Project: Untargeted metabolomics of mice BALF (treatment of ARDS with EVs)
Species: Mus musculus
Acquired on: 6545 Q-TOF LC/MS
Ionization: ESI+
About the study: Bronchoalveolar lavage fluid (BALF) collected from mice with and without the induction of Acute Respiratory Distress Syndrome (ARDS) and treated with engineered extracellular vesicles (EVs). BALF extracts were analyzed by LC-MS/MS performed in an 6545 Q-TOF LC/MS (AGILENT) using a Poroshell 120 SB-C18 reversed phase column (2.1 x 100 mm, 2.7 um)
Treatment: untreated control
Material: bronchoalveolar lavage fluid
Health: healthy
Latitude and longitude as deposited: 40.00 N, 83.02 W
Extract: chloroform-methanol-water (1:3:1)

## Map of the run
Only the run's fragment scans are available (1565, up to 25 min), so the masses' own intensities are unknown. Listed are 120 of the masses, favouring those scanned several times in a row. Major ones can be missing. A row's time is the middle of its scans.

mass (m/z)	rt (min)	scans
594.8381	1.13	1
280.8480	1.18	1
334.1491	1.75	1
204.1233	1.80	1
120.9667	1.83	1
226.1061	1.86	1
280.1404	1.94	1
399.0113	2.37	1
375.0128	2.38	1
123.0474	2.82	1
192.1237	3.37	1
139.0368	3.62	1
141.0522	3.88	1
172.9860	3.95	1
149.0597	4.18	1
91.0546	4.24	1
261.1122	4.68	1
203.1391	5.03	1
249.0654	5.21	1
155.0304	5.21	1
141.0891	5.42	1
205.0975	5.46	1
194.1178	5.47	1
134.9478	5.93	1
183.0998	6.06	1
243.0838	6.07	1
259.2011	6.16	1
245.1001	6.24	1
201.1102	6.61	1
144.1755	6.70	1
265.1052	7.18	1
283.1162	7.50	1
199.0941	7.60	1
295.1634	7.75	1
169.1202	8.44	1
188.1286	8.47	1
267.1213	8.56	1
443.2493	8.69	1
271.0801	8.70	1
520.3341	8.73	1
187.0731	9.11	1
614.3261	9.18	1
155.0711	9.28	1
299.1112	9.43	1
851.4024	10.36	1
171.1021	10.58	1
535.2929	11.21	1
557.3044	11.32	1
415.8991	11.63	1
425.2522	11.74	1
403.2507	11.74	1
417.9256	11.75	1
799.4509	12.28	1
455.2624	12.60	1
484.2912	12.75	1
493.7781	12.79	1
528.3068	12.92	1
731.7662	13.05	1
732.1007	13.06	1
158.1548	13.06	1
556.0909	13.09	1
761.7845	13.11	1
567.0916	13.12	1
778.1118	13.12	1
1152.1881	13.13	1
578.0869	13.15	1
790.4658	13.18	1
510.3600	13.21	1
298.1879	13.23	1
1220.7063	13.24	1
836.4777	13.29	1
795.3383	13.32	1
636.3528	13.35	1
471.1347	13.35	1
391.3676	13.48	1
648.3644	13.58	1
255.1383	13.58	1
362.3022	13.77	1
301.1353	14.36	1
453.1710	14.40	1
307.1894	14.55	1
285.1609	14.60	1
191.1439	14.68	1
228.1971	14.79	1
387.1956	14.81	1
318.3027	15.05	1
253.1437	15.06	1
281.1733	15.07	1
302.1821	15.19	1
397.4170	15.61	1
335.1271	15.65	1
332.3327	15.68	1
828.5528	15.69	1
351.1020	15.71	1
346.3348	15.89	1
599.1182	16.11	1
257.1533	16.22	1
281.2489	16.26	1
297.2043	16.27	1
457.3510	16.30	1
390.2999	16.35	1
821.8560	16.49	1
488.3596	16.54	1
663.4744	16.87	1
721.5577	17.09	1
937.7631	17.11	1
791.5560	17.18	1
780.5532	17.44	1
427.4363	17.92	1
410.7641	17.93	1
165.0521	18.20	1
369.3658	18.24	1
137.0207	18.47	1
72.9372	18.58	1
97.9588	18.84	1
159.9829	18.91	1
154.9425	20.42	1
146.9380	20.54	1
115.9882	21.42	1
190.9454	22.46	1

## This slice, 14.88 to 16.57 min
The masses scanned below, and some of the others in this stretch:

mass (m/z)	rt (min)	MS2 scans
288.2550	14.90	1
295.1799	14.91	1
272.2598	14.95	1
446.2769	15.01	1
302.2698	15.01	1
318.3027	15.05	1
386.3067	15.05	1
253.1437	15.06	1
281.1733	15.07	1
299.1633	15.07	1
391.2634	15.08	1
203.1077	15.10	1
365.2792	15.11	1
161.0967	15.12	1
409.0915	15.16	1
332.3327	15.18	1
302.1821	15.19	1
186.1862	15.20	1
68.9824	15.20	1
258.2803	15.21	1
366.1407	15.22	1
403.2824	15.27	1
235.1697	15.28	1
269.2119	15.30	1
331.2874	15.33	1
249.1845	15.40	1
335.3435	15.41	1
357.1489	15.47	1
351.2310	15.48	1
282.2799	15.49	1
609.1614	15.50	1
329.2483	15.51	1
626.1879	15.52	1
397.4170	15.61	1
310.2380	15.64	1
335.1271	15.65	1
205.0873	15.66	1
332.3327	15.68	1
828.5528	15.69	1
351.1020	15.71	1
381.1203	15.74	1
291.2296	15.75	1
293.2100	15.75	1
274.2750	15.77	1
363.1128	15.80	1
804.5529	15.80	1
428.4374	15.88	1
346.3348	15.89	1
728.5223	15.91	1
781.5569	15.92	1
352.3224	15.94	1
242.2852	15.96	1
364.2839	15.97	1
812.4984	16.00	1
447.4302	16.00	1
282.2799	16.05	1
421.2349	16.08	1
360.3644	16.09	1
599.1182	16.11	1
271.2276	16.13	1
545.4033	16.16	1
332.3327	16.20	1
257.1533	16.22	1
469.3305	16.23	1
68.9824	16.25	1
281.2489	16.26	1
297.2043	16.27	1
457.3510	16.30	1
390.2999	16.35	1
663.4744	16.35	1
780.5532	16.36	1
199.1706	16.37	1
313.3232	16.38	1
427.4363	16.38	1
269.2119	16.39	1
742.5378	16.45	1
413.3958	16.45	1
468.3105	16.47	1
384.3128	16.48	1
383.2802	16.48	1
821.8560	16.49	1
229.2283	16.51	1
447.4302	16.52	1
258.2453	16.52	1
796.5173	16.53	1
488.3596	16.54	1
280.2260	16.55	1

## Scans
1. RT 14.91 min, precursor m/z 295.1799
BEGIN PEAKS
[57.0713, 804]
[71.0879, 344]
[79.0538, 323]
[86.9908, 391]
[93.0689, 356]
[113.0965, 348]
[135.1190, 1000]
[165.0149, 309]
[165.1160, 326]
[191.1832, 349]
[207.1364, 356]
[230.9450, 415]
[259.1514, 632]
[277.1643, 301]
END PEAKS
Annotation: Unknown.

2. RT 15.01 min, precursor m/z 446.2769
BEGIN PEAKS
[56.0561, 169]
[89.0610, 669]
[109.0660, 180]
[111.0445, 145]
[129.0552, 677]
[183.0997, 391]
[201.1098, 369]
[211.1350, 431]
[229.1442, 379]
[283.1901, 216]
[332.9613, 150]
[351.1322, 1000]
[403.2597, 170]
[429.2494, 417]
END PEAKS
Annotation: Neutral losses: NH3 to 429.2494.

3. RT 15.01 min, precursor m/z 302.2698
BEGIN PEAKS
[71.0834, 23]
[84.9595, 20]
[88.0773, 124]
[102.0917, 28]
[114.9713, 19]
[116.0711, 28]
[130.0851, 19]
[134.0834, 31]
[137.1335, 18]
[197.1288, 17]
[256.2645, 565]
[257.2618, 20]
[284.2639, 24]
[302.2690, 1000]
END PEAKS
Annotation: Neutral losses: CH2O2 to 256.2645. Ranked ion formulas (unconfirmed): C17H36NO3+ 0.63. Top candidate: [M+H]+ of C17H35NO3. Assuming C17H36NO3+: fragments: 256.2645 C16H34NO+, 116.0711 C5H10NO2+, 102.0917 C5H12NO+. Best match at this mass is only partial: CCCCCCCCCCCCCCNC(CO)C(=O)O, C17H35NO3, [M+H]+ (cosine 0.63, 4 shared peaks).

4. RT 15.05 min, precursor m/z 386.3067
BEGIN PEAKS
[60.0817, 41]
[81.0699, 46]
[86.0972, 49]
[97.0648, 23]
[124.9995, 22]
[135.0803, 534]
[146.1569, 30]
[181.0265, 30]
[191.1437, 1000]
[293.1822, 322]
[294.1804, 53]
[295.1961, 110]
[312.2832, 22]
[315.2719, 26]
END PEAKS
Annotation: Tentatively 2,2'-Methylenebis(6-tert-butyl-4-ethylphenol), CCc1cc(Cc2cc(CC)cc(C(C)(C)C)c2O)c(O)c(C(C)(C)C)c1 (C25H36O2, [M+NH4]+).
Peaks:
  191.1437 C13H19O+
  135.0803 C9H11O+
  81.0699 C6H9+
Possible structures for C25H36O2 [M+NH4]+ (probability):
  2,2'-Methylenebis(6-tert-butyl-4-ethylphenol), CCc1cc(Cc2cc(CC)cc(C(C)(C)C)c2O)c(O)c(C(C)(C)C)c1: 0.63
  COc1c(Cc2cc(C)cc(C(C)(C)C)c2OC)cc(C)cc1C(C)(C)C: 0.16
  not listed: 0.21

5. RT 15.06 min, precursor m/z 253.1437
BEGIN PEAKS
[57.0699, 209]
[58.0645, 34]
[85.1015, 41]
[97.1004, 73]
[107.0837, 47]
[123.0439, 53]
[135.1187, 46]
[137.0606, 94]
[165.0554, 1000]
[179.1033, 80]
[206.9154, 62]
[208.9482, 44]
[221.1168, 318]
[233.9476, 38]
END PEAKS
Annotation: Likely formula C14H20O4 ([M+H]+, ion C14H21O4+).
Peaks:
  221.1168 C13H17O3+ loss of CH4O
  165.0554 C9H9O3+ loss of C5H12O
  137.0606 C8H9O2+
  123.0439 C7H7O2+
  97.1004 C7H13+
  85.1015 C6H13+
  57.0699 C4H9+

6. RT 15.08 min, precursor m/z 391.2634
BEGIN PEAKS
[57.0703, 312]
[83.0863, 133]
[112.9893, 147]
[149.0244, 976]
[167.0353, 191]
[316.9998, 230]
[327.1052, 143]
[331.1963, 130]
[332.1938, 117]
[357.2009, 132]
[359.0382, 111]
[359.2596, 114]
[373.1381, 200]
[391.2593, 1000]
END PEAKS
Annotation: Comes out with scan 4, and the two masses fit one molecule, C25H36O2, as [M+NH4]+ there and [M+Na]+ here. So this ion is probably C25H36NaO2+.

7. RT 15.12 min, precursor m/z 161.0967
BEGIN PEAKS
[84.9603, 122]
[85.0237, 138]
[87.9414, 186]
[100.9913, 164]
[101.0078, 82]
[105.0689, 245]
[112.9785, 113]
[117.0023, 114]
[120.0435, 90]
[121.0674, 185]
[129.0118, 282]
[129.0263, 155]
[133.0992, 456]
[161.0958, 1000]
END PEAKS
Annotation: Best ion formula, uncertain: C11H13O+. A better scan would help confirm this.

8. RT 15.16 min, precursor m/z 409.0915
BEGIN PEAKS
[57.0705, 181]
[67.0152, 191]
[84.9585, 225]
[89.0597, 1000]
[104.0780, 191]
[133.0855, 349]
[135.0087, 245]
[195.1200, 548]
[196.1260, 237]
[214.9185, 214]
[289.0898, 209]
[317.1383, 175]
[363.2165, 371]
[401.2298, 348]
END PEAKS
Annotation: Best ion formula, uncertain: C20H18NaO8+. A better scan would help confirm this.

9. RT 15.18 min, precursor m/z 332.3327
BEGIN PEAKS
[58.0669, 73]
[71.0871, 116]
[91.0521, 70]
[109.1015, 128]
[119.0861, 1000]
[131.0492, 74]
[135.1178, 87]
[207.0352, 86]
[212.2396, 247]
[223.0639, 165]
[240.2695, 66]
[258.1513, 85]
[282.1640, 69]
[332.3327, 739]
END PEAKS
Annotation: Composition C23H42N+; not identified further.
Peaks:
  332.3327 C23H42N+ (precursor)
  240.2695 C16H34N+ loss of C7H8
  135.1178 C10H15+
  119.0861 C9H11+
  109.1015 C8H13+

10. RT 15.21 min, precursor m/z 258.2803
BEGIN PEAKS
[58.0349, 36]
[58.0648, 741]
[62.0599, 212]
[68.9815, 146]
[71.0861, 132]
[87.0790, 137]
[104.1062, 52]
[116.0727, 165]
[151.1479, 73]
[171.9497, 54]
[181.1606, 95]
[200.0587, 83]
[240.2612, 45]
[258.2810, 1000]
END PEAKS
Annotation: Composition C16H36NO+; not identified further.
Peaks:
  258.2810 C16H36NO+ (precursor)
  104.1062 C5H14NO+
  71.0861 C5H11+
  62.0599 C2H8NO+
  58.0648 C3H8N+

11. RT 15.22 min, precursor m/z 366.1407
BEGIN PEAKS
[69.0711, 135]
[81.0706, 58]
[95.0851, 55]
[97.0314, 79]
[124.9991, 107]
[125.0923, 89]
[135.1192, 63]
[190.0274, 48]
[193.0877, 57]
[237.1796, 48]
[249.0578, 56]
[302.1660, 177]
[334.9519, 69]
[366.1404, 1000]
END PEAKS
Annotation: No annotation.

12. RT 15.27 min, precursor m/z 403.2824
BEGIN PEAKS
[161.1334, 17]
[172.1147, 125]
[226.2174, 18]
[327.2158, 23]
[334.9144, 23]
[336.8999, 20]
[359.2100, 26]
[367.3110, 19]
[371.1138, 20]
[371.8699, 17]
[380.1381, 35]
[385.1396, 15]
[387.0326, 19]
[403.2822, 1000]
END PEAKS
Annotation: No confident match or formula.

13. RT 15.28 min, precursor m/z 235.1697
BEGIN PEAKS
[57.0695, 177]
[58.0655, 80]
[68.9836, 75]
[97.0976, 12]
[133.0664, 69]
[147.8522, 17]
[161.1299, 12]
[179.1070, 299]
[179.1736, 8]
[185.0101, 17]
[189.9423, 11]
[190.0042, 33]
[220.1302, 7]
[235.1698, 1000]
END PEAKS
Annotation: Likely formula C15H22O2 ([M+H]+, ion C15H23O2+).
Peaks:
  235.1698 C15H23O2+ (precursor)
  179.1070 C11H15O2+ loss of C4H8
  57.0695 C4H9+
Possible structures for C15H22O2 [M+H]+ (probability):
  CCc1ccc(C(=O)OC(CC)C(C)C)cc1: 0.13
  not listed: 0.87

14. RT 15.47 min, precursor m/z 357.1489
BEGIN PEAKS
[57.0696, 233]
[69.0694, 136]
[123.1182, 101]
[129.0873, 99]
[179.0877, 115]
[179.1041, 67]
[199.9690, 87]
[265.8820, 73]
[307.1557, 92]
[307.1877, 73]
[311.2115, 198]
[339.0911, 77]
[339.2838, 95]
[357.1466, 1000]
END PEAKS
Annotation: Unknown.

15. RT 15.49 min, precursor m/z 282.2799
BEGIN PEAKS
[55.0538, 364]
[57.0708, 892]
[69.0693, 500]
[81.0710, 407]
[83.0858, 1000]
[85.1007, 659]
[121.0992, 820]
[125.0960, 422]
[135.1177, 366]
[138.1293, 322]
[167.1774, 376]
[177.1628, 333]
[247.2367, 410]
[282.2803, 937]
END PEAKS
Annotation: Composition C18H36NO+; not identified further.
Peaks:
  282.2803 C18H36NO+ (precursor)
  135.1177 C10H15+
  125.0960 C8H13O+
  85.1007 C6H13+
  83.0858 C6H11+
  81.0710 C6H9+
  69.0693 C5H9+
  57.0708 C4H9+
  55.0538 C4H7+

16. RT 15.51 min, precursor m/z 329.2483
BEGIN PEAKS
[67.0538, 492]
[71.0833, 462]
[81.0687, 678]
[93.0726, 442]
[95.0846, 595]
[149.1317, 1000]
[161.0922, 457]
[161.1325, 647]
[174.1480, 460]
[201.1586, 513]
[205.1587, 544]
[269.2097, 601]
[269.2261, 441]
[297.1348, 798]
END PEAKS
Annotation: Neutral losses: C2H4O2 to 269.2261.

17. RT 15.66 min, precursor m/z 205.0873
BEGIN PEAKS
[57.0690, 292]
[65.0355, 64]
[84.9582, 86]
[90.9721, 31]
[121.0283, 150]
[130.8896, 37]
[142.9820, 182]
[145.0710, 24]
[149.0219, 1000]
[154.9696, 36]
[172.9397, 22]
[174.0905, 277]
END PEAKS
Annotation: Likely formula C12H12O3 ([M+H]+, ion C12H13O3+).

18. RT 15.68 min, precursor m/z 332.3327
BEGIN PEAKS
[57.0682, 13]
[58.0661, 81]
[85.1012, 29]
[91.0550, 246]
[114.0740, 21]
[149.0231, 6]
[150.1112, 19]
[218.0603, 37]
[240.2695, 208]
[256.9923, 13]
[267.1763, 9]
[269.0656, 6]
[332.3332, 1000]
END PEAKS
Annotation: [M]+ of C23H42N: Benzyl-dimethyl-tetradecylammonium, CCCCCCCCCCCCCC[N+](C)(C)Cc1ccccc1, or an isomer much like it. Class: Benzene and substituted derivatives.
Peaks:
  332.3332 C23H42N+ (precursor)
  240.2695 C16H34N+ loss of C7H8
  91.0550 C7H7+
  85.1012 C6H13+
  58.0661 C3H8N+

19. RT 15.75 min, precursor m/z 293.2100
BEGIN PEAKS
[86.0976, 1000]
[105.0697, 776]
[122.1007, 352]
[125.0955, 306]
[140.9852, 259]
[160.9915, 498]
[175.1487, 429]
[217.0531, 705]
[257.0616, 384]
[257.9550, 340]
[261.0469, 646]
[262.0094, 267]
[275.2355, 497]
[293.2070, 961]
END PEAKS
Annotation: Unknown.

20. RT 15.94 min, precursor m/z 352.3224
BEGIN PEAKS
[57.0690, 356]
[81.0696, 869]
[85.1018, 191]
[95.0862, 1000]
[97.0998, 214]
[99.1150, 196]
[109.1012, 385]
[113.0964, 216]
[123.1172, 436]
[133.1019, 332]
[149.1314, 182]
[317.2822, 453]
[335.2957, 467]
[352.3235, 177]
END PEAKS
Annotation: Composition C22H42NO2+; not identified further.
Peaks:
  352.3235 C22H42NO2+ (precursor)
  335.2957 C22H39O2+ loss of NH3
  317.2822 C22H37O+ loss of H2O + NH3
  133.1019 C10H13+
  123.1172 C9H15+
  113.0964 C7H13O+
  109.1012 C8H13+
  95.0862 C7H11+
  85.1018 C6H13+
  81.0696 C6H9+
  57.0690 C4H9+

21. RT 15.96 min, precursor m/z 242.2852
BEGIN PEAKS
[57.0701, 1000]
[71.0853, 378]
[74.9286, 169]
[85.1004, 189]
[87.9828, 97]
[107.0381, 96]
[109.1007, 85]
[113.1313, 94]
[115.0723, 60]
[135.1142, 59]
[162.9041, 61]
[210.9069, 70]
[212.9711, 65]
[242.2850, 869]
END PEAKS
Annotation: Composition C16H36N+; not identified further. A better scan would help confirm this.
Peaks:
  242.2850 C16H36N+ (precursor)
  85.1004 C6H13+
  71.0853 C5H11+
  57.0701 C4H9+

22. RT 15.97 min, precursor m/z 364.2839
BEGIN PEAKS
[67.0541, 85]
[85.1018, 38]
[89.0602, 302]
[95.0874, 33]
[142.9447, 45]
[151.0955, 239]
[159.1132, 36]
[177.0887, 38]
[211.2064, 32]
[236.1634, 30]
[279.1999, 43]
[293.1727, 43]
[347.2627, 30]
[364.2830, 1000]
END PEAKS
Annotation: Unassigned.

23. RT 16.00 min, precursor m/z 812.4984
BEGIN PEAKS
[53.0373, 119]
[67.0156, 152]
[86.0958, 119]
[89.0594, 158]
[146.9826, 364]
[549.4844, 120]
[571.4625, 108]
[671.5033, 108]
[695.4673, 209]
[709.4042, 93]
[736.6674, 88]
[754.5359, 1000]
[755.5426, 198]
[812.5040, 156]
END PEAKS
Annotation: Not annotated.

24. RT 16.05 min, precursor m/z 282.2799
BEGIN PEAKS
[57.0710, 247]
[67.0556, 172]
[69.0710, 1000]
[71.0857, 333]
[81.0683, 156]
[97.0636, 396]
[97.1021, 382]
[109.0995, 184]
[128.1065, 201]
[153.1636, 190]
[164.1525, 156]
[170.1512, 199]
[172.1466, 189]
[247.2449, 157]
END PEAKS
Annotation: Composition C18H36NO+; not identified further.
Peaks:
  153.1636 C11H21+
  128.1065 C7H14NO+
  97.1021 C7H13+
  71.0857 C5H11+
  69.0710 C5H9+
  57.0710 C4H9+

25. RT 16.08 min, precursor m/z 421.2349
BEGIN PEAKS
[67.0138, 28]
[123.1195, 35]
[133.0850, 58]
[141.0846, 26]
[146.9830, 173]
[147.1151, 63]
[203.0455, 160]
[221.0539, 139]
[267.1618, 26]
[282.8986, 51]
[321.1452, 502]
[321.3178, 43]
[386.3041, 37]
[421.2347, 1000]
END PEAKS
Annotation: Likely formula C18H39O7P ([M+Na]+, ion C18H39NaO7P+).
Peaks:
  421.2347 C18H39NaO7P+ (precursor)
  321.1452 C12H27NaO6P+
  221.0539 C6H15NaO5P+
  146.9830 C2H5NaO4P+
  133.0850 C6H13O3+
Possible structures for C18H39O7P [M+Na]+ (probability):
  Tri(butoxyethyl)phosphate, CCCCOCCOP(=O)(OCCOCCCC)OCCOCCCC: 0.16
  not listed: 0.84

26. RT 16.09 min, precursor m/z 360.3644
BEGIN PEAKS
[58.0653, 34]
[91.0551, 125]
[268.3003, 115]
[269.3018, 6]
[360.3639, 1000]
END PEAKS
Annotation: [M]+ of C25H46N: Cetalkonium, CCCCCCCCCCCCCCCC[N+](C)(C)Cc1ccccc1, or an isomer much like it.
Peaks:
  360.3639 C25H46N+ (precursor)
  268.3003 C18H38N+ loss of C7H8
  91.0551 C7H7+
  58.0653 C3H8N+

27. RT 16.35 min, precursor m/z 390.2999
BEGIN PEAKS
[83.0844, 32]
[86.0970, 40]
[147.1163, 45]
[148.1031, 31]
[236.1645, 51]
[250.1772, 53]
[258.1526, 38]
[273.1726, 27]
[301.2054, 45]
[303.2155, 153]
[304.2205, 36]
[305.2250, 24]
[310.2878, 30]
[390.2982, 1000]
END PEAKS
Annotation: Unassigned.

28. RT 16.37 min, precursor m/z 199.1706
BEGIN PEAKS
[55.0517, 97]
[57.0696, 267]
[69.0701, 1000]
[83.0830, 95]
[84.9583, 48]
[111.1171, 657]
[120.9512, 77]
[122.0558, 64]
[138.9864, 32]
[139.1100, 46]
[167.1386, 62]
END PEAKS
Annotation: Composition C12H23O2+; not identified further.
Peaks:
  111.1171 C8H15+ loss of C4H8O2
  69.0701 C5H9+
  57.0696 C4H9+
Possible structures for C12H24O3 [M+H-H2O]+ (probability):
  CC(C)C(=O)OCC(C)(C)C(O)C(C)C: 0.16
  not listed: 0.84

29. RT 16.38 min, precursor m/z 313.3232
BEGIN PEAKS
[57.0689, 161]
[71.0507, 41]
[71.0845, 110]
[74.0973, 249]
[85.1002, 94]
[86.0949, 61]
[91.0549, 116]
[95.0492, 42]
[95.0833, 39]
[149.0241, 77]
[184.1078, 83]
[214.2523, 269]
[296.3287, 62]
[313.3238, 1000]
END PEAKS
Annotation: Likely formula C19H40N2O ([M+H]+, ion C19H41N2O+).
Peaks:
  313.3238 C19H41N2O+ (precursor)
  214.2523 C14H32N+ loss of C5H9NO
  95.0492 C6H7O+
  91.0549 C7H7+
  85.1002 C6H13+
  74.0973 C4H12N+
  71.0845 C5H11+
  57.0689 C4H9+

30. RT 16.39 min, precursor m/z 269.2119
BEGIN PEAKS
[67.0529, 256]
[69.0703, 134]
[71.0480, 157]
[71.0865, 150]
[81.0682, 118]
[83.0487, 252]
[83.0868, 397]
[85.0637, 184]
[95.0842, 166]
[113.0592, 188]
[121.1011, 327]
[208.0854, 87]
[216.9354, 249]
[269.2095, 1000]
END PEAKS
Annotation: Composition C16H29O3+; not identified further.
Peaks:
  269.2095 C16H29O3+ (precursor)
  121.1011 C9H13+
  113.0592 C6H9O2+
  85.0637 C5H9O+
  83.0868 C6H11+
  83.0487 C5H7O+
  71.0865 C5H11+
  71.0480 C4H7O+
  69.0703 C5H9+

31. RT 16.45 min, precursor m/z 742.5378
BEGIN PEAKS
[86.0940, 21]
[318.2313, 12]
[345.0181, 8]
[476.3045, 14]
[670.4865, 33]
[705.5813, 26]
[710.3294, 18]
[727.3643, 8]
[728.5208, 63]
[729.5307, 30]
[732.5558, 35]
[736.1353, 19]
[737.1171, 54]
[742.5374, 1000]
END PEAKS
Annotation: Best ion formula, uncertain: C39H78NNaO8P+. A better scan would help confirm this.

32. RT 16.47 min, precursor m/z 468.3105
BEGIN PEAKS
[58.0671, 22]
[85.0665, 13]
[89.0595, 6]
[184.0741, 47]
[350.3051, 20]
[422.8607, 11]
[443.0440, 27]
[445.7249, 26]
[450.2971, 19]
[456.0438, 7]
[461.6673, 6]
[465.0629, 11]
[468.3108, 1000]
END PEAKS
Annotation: Composition C22H47NO7P+; not identified further.

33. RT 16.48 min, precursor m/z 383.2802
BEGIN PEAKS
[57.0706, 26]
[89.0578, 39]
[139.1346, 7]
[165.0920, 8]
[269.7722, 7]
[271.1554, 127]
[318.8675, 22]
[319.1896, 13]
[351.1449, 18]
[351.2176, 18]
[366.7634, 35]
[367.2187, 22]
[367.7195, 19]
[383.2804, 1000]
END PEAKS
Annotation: Composition C22H39O5+; not identified further.

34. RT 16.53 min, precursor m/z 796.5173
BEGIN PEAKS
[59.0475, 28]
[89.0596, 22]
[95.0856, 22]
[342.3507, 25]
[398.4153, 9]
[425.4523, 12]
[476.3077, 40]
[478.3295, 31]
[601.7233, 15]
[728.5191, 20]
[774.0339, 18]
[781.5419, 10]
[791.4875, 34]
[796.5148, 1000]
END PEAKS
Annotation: Unassigned.

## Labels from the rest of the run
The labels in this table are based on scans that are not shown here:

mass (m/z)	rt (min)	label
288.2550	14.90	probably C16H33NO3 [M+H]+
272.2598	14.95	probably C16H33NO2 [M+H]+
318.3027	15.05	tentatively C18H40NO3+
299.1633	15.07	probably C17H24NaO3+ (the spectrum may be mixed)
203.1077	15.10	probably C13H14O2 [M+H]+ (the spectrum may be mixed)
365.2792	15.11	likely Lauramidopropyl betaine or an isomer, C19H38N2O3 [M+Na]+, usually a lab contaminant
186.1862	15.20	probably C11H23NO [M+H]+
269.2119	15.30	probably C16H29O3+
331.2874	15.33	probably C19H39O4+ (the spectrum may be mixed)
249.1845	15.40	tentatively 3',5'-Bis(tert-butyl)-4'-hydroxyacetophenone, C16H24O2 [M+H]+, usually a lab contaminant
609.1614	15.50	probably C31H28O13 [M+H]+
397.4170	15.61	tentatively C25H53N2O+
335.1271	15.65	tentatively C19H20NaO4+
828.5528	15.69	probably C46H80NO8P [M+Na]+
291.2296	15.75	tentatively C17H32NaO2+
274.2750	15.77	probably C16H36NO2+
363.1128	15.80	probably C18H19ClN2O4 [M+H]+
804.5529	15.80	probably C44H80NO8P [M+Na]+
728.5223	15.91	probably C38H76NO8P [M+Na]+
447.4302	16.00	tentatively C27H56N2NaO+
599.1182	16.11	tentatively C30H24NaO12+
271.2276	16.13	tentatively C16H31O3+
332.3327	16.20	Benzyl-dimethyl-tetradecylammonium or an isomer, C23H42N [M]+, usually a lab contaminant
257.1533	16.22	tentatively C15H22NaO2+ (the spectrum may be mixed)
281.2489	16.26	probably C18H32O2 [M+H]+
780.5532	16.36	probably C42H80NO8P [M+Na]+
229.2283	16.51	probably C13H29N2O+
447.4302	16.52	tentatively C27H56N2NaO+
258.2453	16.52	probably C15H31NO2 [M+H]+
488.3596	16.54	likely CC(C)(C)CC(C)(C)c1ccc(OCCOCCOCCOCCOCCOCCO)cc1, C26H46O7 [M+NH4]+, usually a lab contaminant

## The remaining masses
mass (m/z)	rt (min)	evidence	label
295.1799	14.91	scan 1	unknown
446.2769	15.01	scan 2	unknown
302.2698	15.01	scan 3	unknown
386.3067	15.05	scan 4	tentatively 2,2'-Methylenebis(6-tert-butyl-4-ethylphenol), C25H36O2 [M+NH4]+, usually a lab contaminant
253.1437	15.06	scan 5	probably C14H20O4 [M+H]+
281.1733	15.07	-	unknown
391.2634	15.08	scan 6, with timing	probably [M+Na]+ of the molecule that gives 386.3067 (C25H36O2), usually a lab contaminant
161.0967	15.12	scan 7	tentatively C11H13O+
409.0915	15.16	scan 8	tentatively C20H18NaO8+
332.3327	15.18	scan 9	C23H42N+
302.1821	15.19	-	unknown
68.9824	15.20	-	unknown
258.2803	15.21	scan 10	C16H36NO+
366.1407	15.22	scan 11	unknown
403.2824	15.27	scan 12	unknown
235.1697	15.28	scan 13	probably C15H22O2 [M+H]+
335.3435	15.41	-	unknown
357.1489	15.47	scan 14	unknown
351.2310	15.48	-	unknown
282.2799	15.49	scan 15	C18H36NO+
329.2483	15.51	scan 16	unknown
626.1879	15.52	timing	probably [M+NH4]+ of the molecule that gives 609.1614 (C31H28O13)
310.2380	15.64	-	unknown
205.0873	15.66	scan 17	probably C12H12O3 [M+H]+
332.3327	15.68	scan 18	Benzyl-dimethyl-tetradecylammonium or an isomer, C23H42N [M]+, usually a lab contaminant
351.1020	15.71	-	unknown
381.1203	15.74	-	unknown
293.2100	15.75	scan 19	unknown
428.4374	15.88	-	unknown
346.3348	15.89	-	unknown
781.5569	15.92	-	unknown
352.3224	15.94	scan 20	C22H42NO2+
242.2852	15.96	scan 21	probably C16H36N+
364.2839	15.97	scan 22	unknown
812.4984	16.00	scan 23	unknown
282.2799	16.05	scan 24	C18H36NO+
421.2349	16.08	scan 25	probably C18H39O7P [M+Na]+
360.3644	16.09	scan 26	Cetalkonium or an isomer, C25H46N [M]+, usually a lab contaminant
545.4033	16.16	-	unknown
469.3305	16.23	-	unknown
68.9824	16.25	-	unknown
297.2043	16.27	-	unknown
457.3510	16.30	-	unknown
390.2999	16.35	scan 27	unknown
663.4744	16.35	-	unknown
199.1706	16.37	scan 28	C12H23O2+
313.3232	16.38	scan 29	probably C19H40N2O [M+H]+
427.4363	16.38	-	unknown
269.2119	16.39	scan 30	C16H29O3+
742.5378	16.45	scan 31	tentatively C39H78NNaO8P+
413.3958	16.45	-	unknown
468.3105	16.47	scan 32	probably C22H47NO7P+
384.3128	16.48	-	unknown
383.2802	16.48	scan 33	probably C22H39O5+
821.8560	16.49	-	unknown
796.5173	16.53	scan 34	unknown
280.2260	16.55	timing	probably [M+Na]+ of the molecule that gives 258.2453 (C15H31NO2)

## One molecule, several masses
- At 15.05 min, 2 masses probably come from one molecule, tentatively 2,2'-Methylenebis(6-tert-butyl-4-ethylphenol) (C25H36O2), usually a lab contaminant: 386.3067 [M+NH4]+ and 391.2634 [M+Na]+.
- At 15.50 min, 2 masses probably come from one molecule, C31H28O13: 609.1614 [M+H]+ and 626.1879 [M+NH4]+.
- At 16.52 min, 2 masses probably come from one molecule, C15H31NO2: 258.2453 [M+H]+ and 280.2260 [M+Na]+.